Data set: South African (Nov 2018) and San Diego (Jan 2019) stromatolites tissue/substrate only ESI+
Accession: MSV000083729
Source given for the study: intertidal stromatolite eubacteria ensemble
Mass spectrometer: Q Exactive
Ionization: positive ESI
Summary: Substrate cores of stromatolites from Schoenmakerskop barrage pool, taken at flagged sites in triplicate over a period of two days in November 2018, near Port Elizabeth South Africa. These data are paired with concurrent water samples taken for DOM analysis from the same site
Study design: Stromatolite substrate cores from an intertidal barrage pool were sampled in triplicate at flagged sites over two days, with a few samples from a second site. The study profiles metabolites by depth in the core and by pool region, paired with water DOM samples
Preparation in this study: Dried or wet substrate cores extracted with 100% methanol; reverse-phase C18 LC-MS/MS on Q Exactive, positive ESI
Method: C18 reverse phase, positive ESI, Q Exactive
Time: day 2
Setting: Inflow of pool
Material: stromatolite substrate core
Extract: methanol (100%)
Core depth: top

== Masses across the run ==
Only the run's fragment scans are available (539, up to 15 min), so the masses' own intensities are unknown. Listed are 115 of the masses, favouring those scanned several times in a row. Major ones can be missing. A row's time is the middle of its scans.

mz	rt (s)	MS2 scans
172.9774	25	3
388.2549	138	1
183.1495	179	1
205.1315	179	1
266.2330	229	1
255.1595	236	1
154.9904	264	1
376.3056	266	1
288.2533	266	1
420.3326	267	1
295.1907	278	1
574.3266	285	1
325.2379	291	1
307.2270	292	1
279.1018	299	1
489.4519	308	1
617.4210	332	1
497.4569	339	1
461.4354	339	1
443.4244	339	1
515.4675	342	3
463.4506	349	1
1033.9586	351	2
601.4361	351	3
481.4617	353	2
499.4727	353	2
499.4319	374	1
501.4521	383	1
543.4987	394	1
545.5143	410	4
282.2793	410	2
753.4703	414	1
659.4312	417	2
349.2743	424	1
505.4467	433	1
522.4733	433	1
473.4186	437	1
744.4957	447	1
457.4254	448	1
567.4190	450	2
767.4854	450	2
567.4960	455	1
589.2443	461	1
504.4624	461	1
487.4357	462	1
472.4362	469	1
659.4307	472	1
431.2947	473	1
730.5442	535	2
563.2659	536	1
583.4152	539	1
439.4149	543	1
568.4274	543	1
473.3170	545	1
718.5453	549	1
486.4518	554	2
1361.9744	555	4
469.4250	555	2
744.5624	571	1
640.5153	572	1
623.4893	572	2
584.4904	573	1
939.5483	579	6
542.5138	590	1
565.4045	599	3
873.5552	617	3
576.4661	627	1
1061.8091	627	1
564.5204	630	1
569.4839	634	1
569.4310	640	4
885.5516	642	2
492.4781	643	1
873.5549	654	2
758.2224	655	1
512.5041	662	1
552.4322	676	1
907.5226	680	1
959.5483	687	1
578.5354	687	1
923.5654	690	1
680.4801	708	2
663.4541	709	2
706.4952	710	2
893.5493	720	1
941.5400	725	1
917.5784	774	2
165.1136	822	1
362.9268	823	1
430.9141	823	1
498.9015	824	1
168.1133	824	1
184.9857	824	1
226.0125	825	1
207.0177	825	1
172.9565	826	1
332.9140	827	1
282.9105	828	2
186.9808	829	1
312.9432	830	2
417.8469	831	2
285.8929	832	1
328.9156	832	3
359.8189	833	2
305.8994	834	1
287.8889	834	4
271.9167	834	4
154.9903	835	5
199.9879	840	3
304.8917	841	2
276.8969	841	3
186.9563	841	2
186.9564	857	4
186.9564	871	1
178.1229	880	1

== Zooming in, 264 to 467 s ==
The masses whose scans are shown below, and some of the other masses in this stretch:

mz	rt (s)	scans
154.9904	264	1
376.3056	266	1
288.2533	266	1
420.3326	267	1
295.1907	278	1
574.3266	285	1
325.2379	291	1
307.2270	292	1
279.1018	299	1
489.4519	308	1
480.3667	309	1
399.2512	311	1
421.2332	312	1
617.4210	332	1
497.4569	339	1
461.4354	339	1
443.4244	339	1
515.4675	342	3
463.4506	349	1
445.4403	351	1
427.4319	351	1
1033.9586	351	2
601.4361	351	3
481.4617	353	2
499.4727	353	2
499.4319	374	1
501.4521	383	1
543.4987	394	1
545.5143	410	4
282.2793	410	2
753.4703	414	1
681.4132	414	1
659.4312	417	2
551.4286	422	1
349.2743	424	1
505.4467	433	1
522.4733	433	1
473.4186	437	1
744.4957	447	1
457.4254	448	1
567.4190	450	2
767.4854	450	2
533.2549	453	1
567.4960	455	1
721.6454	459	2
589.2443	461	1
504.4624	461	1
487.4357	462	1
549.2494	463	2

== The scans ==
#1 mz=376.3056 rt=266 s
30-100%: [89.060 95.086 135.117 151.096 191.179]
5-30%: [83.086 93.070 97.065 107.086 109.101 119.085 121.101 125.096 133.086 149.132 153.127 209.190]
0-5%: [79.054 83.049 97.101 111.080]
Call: Ion C20H42NO5+, likely [M+NH4]+ of C20H38O5; structure open.
Peak formulas, by exact mass: 83.086 C6H11+; 93.070 C7H9+; 95.086 C7H11+; 97.065 C6H9O+; 107.086 C8H11+; 109.101 C8H13+; 119.085 C9H11+; 121.101 C9H13+; 125.096 C8H13O+; 135.117 C10H15+; 149.132 C11H17+; 151.096 C6H15O4+; 153.127 C10H17O+; 191.179 C14H23+

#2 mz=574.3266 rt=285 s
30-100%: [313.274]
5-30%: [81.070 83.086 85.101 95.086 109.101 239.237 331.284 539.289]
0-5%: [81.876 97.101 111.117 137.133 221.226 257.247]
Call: A weak lead: SQMG 16:0, C25H48O11S, [M+NH4]+.
Peak formulas, by exact mass: 81.070 C6H9+; 83.086 C6H11+; 85.101 C6H13+; 95.086 C7H11+; 109.101 C8H13+; 239.237 C16H31O+; 313.274 C19H37O3+; 331.284 C19H39O4+; 539.289 C25H47O10S+

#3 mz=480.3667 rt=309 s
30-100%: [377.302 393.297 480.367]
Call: Best ion formula, uncertain: C26H51NNaO5+. A better scan would help confirm this.
Peak formulas, by exact mass: 377.302 C22H42NaO3+; 393.297 C22H42NaO4+; 480.367 C26H51NNaO5+ (precursor)

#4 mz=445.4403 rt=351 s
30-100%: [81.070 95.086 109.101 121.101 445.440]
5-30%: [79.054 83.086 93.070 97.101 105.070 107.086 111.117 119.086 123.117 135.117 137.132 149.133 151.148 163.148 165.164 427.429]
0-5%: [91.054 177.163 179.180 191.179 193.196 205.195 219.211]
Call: Best ion formula, uncertain: C31H57O+.
Peak formulas, by exact mass: 79.054 C6H7+; 81.070 C6H9+; 83.086 C6H11+; 91.054 C7H7+; 93.070 C7H9+; 95.086 C7H11+; 97.101 C7H13+; 105.070 C8H9+; 107.086 C8H11+; 109.101 C8H13+; 111.117 C8H15+; 119.086 C9H11+; 121.101 C9H13+; 123.117 C9H15+; 135.117 C10H15+; 137.132 C10H17+; 149.133 C11H17+; 151.148 C11H19+; 163.148 C12H19+; 165.164 C12H21+; 177.163 C13H21+; 179.180 C13H23+; 191.179 C14H23+; 205.195 C15H25+; 219.211 C16H27+; 427.429 C31H55+; 445.440 C31H57O+ (precursor)

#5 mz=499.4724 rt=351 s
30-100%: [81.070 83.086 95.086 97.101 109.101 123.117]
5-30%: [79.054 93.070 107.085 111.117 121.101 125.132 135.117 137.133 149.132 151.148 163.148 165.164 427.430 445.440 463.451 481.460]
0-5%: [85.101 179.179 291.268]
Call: Ion formula C31H63O4+; adduct and structure open.
Peak formulas, by exact mass: 79.054 C6H7+; 81.070 C6H9+; 83.086 C6H11+; 93.070 C7H9+; 95.086 C7H11+; 97.101 C7H13+; 107.085 C8H11+; 109.101 C8H13+; 111.117 C8H15+; 121.101 C9H13+; 123.117 C9H15+; 125.132 C9H17+; 135.117 C10H15+; 137.133 C10H17+; 149.132 C11H17+; 151.148 C11H19+; 163.148 C12H19+; 165.164 C12H21+; 179.179 C13H23+; 427.430 C31H55+; 445.440 C31H57O+; 463.451 C31H59O2+; 481.460 C31H61O3+

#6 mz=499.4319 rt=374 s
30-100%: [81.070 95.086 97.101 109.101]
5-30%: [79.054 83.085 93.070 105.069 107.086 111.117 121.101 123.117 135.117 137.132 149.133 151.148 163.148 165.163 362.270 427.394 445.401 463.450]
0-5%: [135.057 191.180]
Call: Best ion formula, uncertain: C25H59N2O7+. Another ion of the same compound would help confirm this.
Peak formulas, by exact mass: 79.054 C6H7+; 81.070 C6H9+; 83.085 C6H11+; 93.070 C7H9+; 95.086 C7H11+; 97.101 C7H13+; 105.069 C8H9+; 107.086 C8H11+; 109.101 C8H13+; 111.117 C8H15+; 121.101 C9H13+; 123.117 C9H15+; 135.117 C10H15+; 137.132 C10H17+; 149.133 C11H17+; 151.148 C11H19+; 163.148 C12H19+; 191.180 C14H23+; 445.401 C25H53N2O4+

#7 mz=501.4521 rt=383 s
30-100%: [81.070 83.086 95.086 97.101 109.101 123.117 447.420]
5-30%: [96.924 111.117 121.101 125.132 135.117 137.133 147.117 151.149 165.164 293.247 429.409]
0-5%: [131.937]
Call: Ion C30H61O5+, likely [M+H]+ of C30H60O5; structure open.
Peak formulas, by exact mass: 81.070 C6H9+; 83.086 C6H11+; 95.086 C7H11+; 97.101 C7H13+; 109.101 C8H13+; 111.117 C8H15+; 121.101 C9H13+; 123.117 C9H15+; 125.132 C9H17+; 135.117 C10H15+; 137.133 C10H17+; 147.117 C11H15+; 151.149 C11H19+; 165.164 C12H21+; 429.409 C30H53O+; 447.420 C30H55O2+
Possible structures for C30H60O5 [M+H]+ (probability): 15,28,30-trihydroxytriacontanoic acid, O=C(O)CCCCCCCCCCCCCC(O)CCCCCCCCCCCCC(O)CCO: 0.06; 2-[2,2,3,3-tetrakis(2-hydroxyethyl)cycloicosyl]ethanol, OCCC1CCCCCCCCCCCCCCCCCC(CCO)(CCO)C1(CCO)CCO: 0.04; not listed: 0.90

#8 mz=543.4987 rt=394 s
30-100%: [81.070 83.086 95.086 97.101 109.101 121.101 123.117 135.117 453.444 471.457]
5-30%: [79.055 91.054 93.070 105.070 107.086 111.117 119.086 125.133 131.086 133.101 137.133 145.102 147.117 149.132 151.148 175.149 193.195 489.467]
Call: Ion C33H67O5+, likely [M+H]+ of C33H66O5; structure open.
Peak formulas, by exact mass: 79.055 C6H7+; 81.070 C6H9+; 83.086 C6H11+; 91.054 C7H7+; 93.070 C7H9+; 95.086 C7H11+; 97.101 C7H13+; 105.070 C8H9+; 107.086 C8H11+; 109.101 C8H13+; 111.117 C8H15+; 119.086 C9H11+; 121.101 C9H13+; 123.117 C9H15+; 125.133 C9H17+; 131.086 C10H11+; 133.101 C10H13+; 135.117 C10H15+; 137.133 C10H17+; 145.102 C11H13+; 147.117 C11H15+; 149.132 C11H17+; 151.148 C11H19+; 175.149 C13H19+; 193.195 C14H25+; 453.444 C33H57+; 471.457 C33H59O+; 489.467 C33H61O2+
Possible structures for C33H66O5 [M+H]+ (probability): 2-[2,2,3,3-tetrakis(2-hydroxyethyl)cyclotricosyl]ethanol, OCCC1CCCCCCCCCCCCCCCCCCCCC(CCO)(CCO)C1(CCO)CCO: 0.20; cyclotritriacontane-1,1,2,2,3-pentol, OC1CCCCCCCCCCCCCCCCCCCCCCCCCCCCCCC(O)(O)C1(O)O: 0.10; [2,2,3,3-tetrakis(hydroxymethyl)cyclooctacosyl]methanol, OCC1CCCCCCCCCCCCCCCCCCCCCCCCCC(CO)(CO)C1(CO)CO: 0.07; not listed: 0.63

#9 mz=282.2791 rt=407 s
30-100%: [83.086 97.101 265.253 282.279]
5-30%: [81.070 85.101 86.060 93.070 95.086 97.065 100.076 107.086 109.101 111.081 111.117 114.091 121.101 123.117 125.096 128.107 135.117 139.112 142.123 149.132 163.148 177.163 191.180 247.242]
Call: A weak lead: FA 18:1 amide, C18H35NO, [M+H]+.
Peak formulas, by exact mass: 81.070 C6H9+; 83.086 C6H11+; 85.101 C6H13+; 86.060 C4H8NO+; 93.070 C7H9+; 95.086 C7H11+; 97.065 C6H9O+; 97.101 C7H13+; 100.076 C5H10NO+; 107.086 C8H11+; 109.101 C8H13+; 111.081 C7H11O+; 111.117 C8H15+; 114.091 C6H12NO+; 121.101 C9H13+; 123.117 C9H15+; 125.096 C8H13O+; 128.107 C7H14NO+; 135.117 C10H15+; 139.112 C9H15O+; 142.123 C8H16NO+; 149.132 C11H17+; 247.242 C18H31+; 265.253 C18H33O+; 282.279 C18H36NO+ (precursor)

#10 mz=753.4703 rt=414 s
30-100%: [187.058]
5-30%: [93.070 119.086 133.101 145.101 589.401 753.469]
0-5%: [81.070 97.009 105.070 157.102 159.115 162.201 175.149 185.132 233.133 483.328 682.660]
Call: Ion C46H66NaO7+, likely [M+Na]+ of C46H66O7; structure open. Class: Prenol lipids.
Peak formulas, by exact mass: 93.070 C7H9+; 105.070 C8H9+; 119.086 C9H11+; 133.101 C10H13+; 145.101 C11H13+; 157.102 C12H13+; 187.058 C6H12NaO5+; 589.401 C40H54NaO2+; 753.469 C46H66NaO7+ (precursor)
Possible structures for C46H66O7 [M+Na]+ (probability): Myxoxanthophyll, CC(C=CC=C(C)C=CC=C(C)C=CC(OC1OC(C)C(O)C(O)C1O)C(C)(C)O)=CC=CC=C(C)C=CC=C(C)C=CC1=C(C)CC(O)CC1(C)C: 0.15; not listed: 0.85

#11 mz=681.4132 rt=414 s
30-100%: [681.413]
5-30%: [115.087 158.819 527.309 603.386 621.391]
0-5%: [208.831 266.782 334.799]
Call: Ion formula C42H58NaO6+; adduct and structure open. A better scan would help confirm this.

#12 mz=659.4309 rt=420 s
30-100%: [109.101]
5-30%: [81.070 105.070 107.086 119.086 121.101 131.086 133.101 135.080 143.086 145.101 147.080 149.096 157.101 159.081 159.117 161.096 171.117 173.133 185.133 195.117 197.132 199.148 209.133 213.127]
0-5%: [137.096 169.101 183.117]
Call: Fucoxanthin, C42H58O6, [M+H]+, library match (level 2). SMILES C(=CC=C(C)C(=O)CC12OC1(C)CC(O)CC2(C)C)C(C)=CC=CC=C(C)C=CC=C(C)C=C=C1C(C)(C)CC(OC(C)=O)CC1(C)O Isomers are not excluded. Compound class: Lipids and lipid-like molecules > Prenol lipids.
Peak formulas, by exact mass: 81.070 C6H9+; 105.070 C8H9+; 107.086 C8H11+; 109.101 C8H13+; 119.086 C9H11+; 121.101 C9H13+; 131.086 C10H11+; 133.101 C10H13+; 135.080 C9H11O+; 137.096 C9H13O+; 143.086 C11H11+; 145.101 C11H13+; 147.080 C10H11O+; 149.096 C10H13O+; 157.101 C12H13+; 159.081 C11H11O+; 159.117 C12H15+; 161.096 C11H13O+; 169.101 C13H13+; 171.117 C13H15+; 173.133 C13H17+; 183.117 C14H15+; 185.133 C14H17+; 195.117 C15H15+; 197.132 C15H17+; 199.148 C15H19+; 209.133 C16H17+; 213.127 C15H17O+

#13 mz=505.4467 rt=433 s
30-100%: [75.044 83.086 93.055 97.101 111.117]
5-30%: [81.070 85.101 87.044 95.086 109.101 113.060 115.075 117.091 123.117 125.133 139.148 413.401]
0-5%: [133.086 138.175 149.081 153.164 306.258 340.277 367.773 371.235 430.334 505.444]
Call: Ion formula C29H61O6+; adduct and structure open. Another ion of the same compound would help confirm this.
Peak formulas, by exact mass: 75.044 C3H7O2+; 81.070 C6H9+; 83.086 C6H11+; 85.101 C6H13+; 87.044 C4H7O2+; 93.055 C3H9O3+; 95.086 C7H11+; 97.101 C7H13+; 109.101 C8H13+; 111.117 C8H15+; 113.060 C6H9O2+; 115.075 C6H11O2+; 117.091 C6H13O2+; 123.117 C9H15+; 125.133 C9H17+; 139.148 C10H19+; 149.081 C6H13O4+; 153.164 C11H21+; 413.401 C26H53O3+; 505.444 C29H61O6+ (precursor)

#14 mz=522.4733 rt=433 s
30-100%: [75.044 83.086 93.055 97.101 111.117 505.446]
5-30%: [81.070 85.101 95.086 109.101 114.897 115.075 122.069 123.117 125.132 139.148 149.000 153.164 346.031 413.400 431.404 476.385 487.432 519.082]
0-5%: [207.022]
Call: Ion C29H64NO6+, likely [M+NH4]+ of C29H60O6; structure open.
Peak formulas, by exact mass: 75.044 C3H7O2+; 81.070 C6H9+; 83.086 C6H11+; 85.101 C6H13+; 93.055 C3H9O3+; 95.086 C7H11+; 97.101 C7H13+; 109.101 C8H13+; 111.117 C8H15+; 115.075 C6H11O2+; 123.117 C9H15+; 125.132 C9H17+; 139.148 C10H19+; 153.164 C11H21+; 413.400 C26H53O3+; 505.446 C29H61O6+

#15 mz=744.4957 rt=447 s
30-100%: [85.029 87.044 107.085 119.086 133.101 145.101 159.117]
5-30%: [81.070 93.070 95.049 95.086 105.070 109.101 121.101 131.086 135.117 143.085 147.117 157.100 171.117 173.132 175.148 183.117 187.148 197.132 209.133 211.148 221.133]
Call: Fragments with one fitting formula: 173.132 C13H17+, 171.117 C13H15+, 159.117 C12H15+, 147.117 C11H15+, 145.101 C11H13+, 143.085 C11H11+, 135.117 C10H15+, 133.101 C10H13+, 131.086 C10H11+, 121.101 C9H13+, 119.086 C9H11+, 109.101 C8H13+, 107.085 C8H11+, 105.070 C8H9+, 95.086 C7H11+, 95.049 C6H7O+, 93.070 C7H9+, 87.044 C4H7O2+, 85.029 C4H5O2+, 81.070 C6H9+.

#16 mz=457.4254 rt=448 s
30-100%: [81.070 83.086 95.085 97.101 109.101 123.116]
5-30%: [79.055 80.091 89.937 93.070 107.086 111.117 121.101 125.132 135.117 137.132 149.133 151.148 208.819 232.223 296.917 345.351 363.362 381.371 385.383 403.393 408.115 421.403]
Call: Ion C28H57O4+, likely [M+H]+ of C28H56O4; structure open.
Peak formulas, by exact mass: 79.055 C6H7+; 81.070 C6H9+; 83.086 C6H11+; 93.070 C7H9+; 95.085 C7H11+; 97.101 C7H13+; 107.086 C8H11+; 109.101 C8H13+; 111.117 C8H15+; 121.101 C9H13+; 123.116 C9H15+; 125.132 C9H17+; 135.117 C10H15+; 137.132 C10H17+; 149.133 C11H17+; 151.148 C11H19+; 345.351 C25H45+; 363.362 C25H47O+; 381.371 C25H49O2+; 385.383 C28H49+; 403.393 C28H51O+; 421.403 C28H53O2+
Possible structures for C28H56O4 [M+H]+ (probability): 2-[1,2,2-tris(2-hydroxyethyl)cycloicosyl]ethanol, OCCC1(CCO)CCCCCCCCCCCCCCCCCCC1(CCO)CCO: 0.17; [1,2,2-tris(hydroxymethyl)cyclotetracosyl]methanol, OCC1(CO)CCCCCCCCCCCCCCCCCCCCCCC1(CO)CO: 0.04; not listed: 0.79

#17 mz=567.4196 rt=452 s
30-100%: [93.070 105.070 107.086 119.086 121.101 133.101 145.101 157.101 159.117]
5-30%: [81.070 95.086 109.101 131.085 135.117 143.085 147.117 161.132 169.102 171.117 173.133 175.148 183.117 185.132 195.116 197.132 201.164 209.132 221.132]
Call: Ion C40H55O2+, likely [M+H]+ of C40H54O2; structure open. Class: Prenol lipids.
Peak formulas, by exact mass: 81.070 C6H9+; 93.070 C7H9+; 95.086 C7H11+; 105.070 C8H9+; 107.086 C8H11+; 109.101 C8H13+; 119.086 C9H11+; 121.101 C9H13+; 131.085 C10H11+; 133.101 C10H13+; 135.117 C10H15+; 143.085 C11H11+; 145.101 C11H13+; 147.117 C11H15+; 157.101 C12H13+; 159.117 C12H15+; 161.132 C12H17+; 169.102 C13H13+; 171.117 C13H15+; 173.133 C13H17+; 175.148 C13H19+; 183.117 C14H15+; 185.132 C14H17+; 195.116 C15H15+; 197.132 C15H17+; 201.164 C15H21+; 209.132 C16H17+; 221.132 C17H17+
Possible structures for C40H54O2 [M+H]+ (probability): Diatoxanthin, CC(C#CC1=C(C)CC(O)CC1(C)C)=CC=CC(C)=CC=CC=C(C)C=CC=C(C)C=CC1=C(C)CC(O)CC1(C)C: 0.11; not listed: 0.89

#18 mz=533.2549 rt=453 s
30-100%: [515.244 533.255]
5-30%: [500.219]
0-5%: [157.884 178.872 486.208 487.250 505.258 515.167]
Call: Ion C33H33N4O3+, likely [M+H]+ of C33H32N4O3; structure open. Class: Tetrapyrroles and derivatives.
Peak formulas, by exact mass: 500.219 C32H28N4O2+•; 505.258 C32H33N4O2+; 515.244 C33H31N4O2+; 533.255 C33H33N4O3+ (precursor)

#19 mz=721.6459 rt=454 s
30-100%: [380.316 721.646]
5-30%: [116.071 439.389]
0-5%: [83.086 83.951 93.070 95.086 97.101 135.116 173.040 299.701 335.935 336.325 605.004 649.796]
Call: Fragments with one fitting formula: 116.071 C5H10NO2+, 97.101 C7H13+, 95.086 C7H11+, 83.086 C6H11+. Formula candidates: C44H85N2O5+, score 0.47.

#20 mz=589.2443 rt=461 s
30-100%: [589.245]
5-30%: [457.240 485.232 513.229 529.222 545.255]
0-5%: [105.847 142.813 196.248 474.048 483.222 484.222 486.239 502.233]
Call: Neutral losses: CO2 to 545.255, C2H4O2 to 529.222.

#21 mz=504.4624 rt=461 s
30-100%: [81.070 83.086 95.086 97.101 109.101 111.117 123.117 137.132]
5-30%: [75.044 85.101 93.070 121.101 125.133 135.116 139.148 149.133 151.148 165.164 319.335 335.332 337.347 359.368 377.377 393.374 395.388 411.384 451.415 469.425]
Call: A weak lead: MG 26:0;O, C29H58O5, [M+NH4]+.
Peak formulas, by exact mass: 75.044 C3H7O2+; 81.070 C6H9+; 83.086 C6H11+; 85.101 C6H13+; 93.070 C7H9+; 95.086 C7H11+; 97.101 C7H13+; 109.101 C8H13+; 111.117 C8H15+; 121.101 C9H13+; 123.117 C9H15+; 125.133 C9H17+; 135.116 C10H15+; 137.132 C10H17+; 139.148 C10H19+; 149.133 C11H17+; 151.148 C11H19+; 165.164 C12H21+; 359.368 C26H47+; 377.377 C26H49O+; 393.374 C26H49O2+; 395.388 C26H51O2+; 411.384 C26H51O3+; 451.415 C29H55O3+; 469.425 C29H57O4+

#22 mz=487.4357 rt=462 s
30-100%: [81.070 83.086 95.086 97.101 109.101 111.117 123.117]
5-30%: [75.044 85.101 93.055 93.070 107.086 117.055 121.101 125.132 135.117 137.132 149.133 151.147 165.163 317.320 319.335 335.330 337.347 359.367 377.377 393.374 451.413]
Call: Comes out with scan 21, and the two masses fit one molecule, C29H58O5, as [M+NH4]+ there and [M+H]+ here. So this ion is probably C29H59O5+.
Peak formulas, by exact mass: 75.044 C3H7O2+; 81.070 C6H9+; 83.086 C6H11+; 85.101 C6H13+; 93.055 C3H9O3+; 93.070 C7H9+; 95.086 C7H11+; 97.101 C7H13+; 107.086 C8H11+; 109.101 C8H13+; 111.117 C8H15+; 117.055 C5H9O3+; 121.101 C9H13+; 123.117 C9H15+; 125.132 C9H17+; 135.117 C10H15+; 137.132 C10H17+; 149.133 C11H17+; 151.147 C11H19+; 165.163 C12H21+; 337.347 C23H45O+; 359.367 C26H47+; 377.377 C26H49O+; 393.374 C26H49O2+; 451.413 C29H55O3+

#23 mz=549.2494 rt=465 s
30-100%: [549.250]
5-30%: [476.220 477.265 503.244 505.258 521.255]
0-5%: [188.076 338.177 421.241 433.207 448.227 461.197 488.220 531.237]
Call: Best ion formula, uncertain: C33H33N4O4+.
Peak formulas, by exact mass: 448.227 C31H30NO2+; 461.197 C29H25N4O2+; 477.265 C31H33N4O+; 503.244 C32H31N4O2+; 505.258 C32H33N4O2+; 521.255 C32H33N4O3+; 531.237 C33H31N4O3+; 549.250 C33H33N4O4+ (precursor)
Possible structures for C33H32N4O4 [M+H]+ (probability): C=Cc1c(C)c2cc3nc4c5c6[nH]c(cc7nc(cc1[nH]2)C(C)=C7CC)c(C)c6C(=O)OC5(O)C(=O)CCC4C3C: 0.09; C=CC1=C(C)c2cc3[nH]c(c4c5[nH]c(cc6nc(cc1n2)C(C)=C6CC)c(C)c5C(=O)OC4=O)C(CCC=O)C3C (in silico): 0.05; not listed: 0.86

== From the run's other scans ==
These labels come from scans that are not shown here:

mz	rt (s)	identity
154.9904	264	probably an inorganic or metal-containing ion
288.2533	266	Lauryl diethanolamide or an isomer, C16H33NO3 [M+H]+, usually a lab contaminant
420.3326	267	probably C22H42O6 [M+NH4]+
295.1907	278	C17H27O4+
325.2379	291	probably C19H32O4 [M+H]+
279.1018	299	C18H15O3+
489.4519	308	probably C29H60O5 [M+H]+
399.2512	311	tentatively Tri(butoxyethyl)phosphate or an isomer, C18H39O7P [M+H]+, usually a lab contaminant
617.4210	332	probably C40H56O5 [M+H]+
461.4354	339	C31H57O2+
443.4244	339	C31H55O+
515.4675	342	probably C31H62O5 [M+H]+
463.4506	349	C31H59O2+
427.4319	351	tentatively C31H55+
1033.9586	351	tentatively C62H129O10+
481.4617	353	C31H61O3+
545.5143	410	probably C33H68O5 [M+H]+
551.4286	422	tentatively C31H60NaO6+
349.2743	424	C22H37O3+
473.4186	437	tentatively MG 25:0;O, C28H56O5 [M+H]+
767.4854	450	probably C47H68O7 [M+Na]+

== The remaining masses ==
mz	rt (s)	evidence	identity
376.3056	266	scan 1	probably C20H38O5 [M+NH4]+
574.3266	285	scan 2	tentatively SQMG 16:0, C25H48O11S [M+NH4]+
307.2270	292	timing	probably [M+H-H2O]+ of the molecule that gives 325.2379 (C19H32O4)
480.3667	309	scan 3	tentatively C26H51NNaO5+
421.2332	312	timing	probably [M+Na]+ of the molecule that gives 399.2512 (tentatively Tri(butoxyethyl)phosphate or an isomer), usually a lab contaminant
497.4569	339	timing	probably [M+H-H2O]+ of the molecule that gives 515.4675 (C31H62O5)
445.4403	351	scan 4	tentatively C31H57O+
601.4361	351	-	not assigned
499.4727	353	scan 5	C31H63O4+
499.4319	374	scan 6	tentatively C25H59N2O7+
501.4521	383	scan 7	probably C30H60O5 [M+H]+
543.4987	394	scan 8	probably C33H66O5 [M+H]+
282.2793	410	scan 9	tentatively FA 18:1 amide, C18H35NO [M+H]+, usually a lab contaminant
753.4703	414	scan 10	probably C46H66O7 [M+Na]+
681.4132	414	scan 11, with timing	probably [M+Na]+ of the molecule that gives 659.4312 (putatively Fucoxanthin)
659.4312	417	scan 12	putatively Fucoxanthin, C42H58O6 [M+H]+
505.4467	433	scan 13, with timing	probably [M+H]+ of the molecule that gives 522.4733 (C29H60O6)
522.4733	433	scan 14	probably C29H60O6 [M+NH4]+
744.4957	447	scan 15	not assigned
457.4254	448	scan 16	probably C28H56O4 [M+H]+
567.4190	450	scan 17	probably C40H54O2 [M+H]+
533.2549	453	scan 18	probably C33H32N4O3 [M+H]+
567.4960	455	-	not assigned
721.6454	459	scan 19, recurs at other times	not assigned (perhaps background, or a peak's tail)
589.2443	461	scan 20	not assigned
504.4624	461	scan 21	tentatively MG 26:0;O, C29H58O5 [M+NH4]+
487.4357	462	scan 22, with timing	probably [M+H]+ of the molecule that gives 504.4624 (tentatively MG 26:0;O)
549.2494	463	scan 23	tentatively C33H33N4O4+

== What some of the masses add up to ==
- At 291 s, 2 masses probably come from one molecule, C19H32O4: 325.2379 [M+H]+ and 307.2270 [M+H-H2O]+.
- At 311 s, 2 masses probably come from one molecule, tentatively Tri(butoxyethyl)phosphate or an isomer (C18H39O7P), usually a lab contaminant: 399.2512 [M+H]+ and 421.2332 [M+Na]+.
- At 342 s, 2 masses probably come from one molecule, C31H62O5: 515.4675 [M+H]+ and 497.4569 [M+H-H2O]+.
- At 417 s, 2 masses probably come from one molecule, putatively Fucoxanthin (C42H58O6): 659.4312 [M+H]+ and 681.4132 [M+Na]+.
- At 433 s, 2 masses probably come from one molecule, C29H60O6: 522.4733 [M+NH4]+ and 505.4467 [M+H]+.
- At 461 s, 2 masses probably come from one molecule, tentatively MG 26:0;O (C29H58O5): 504.4624 [M+NH4]+ and 487.4357 [M+H]+.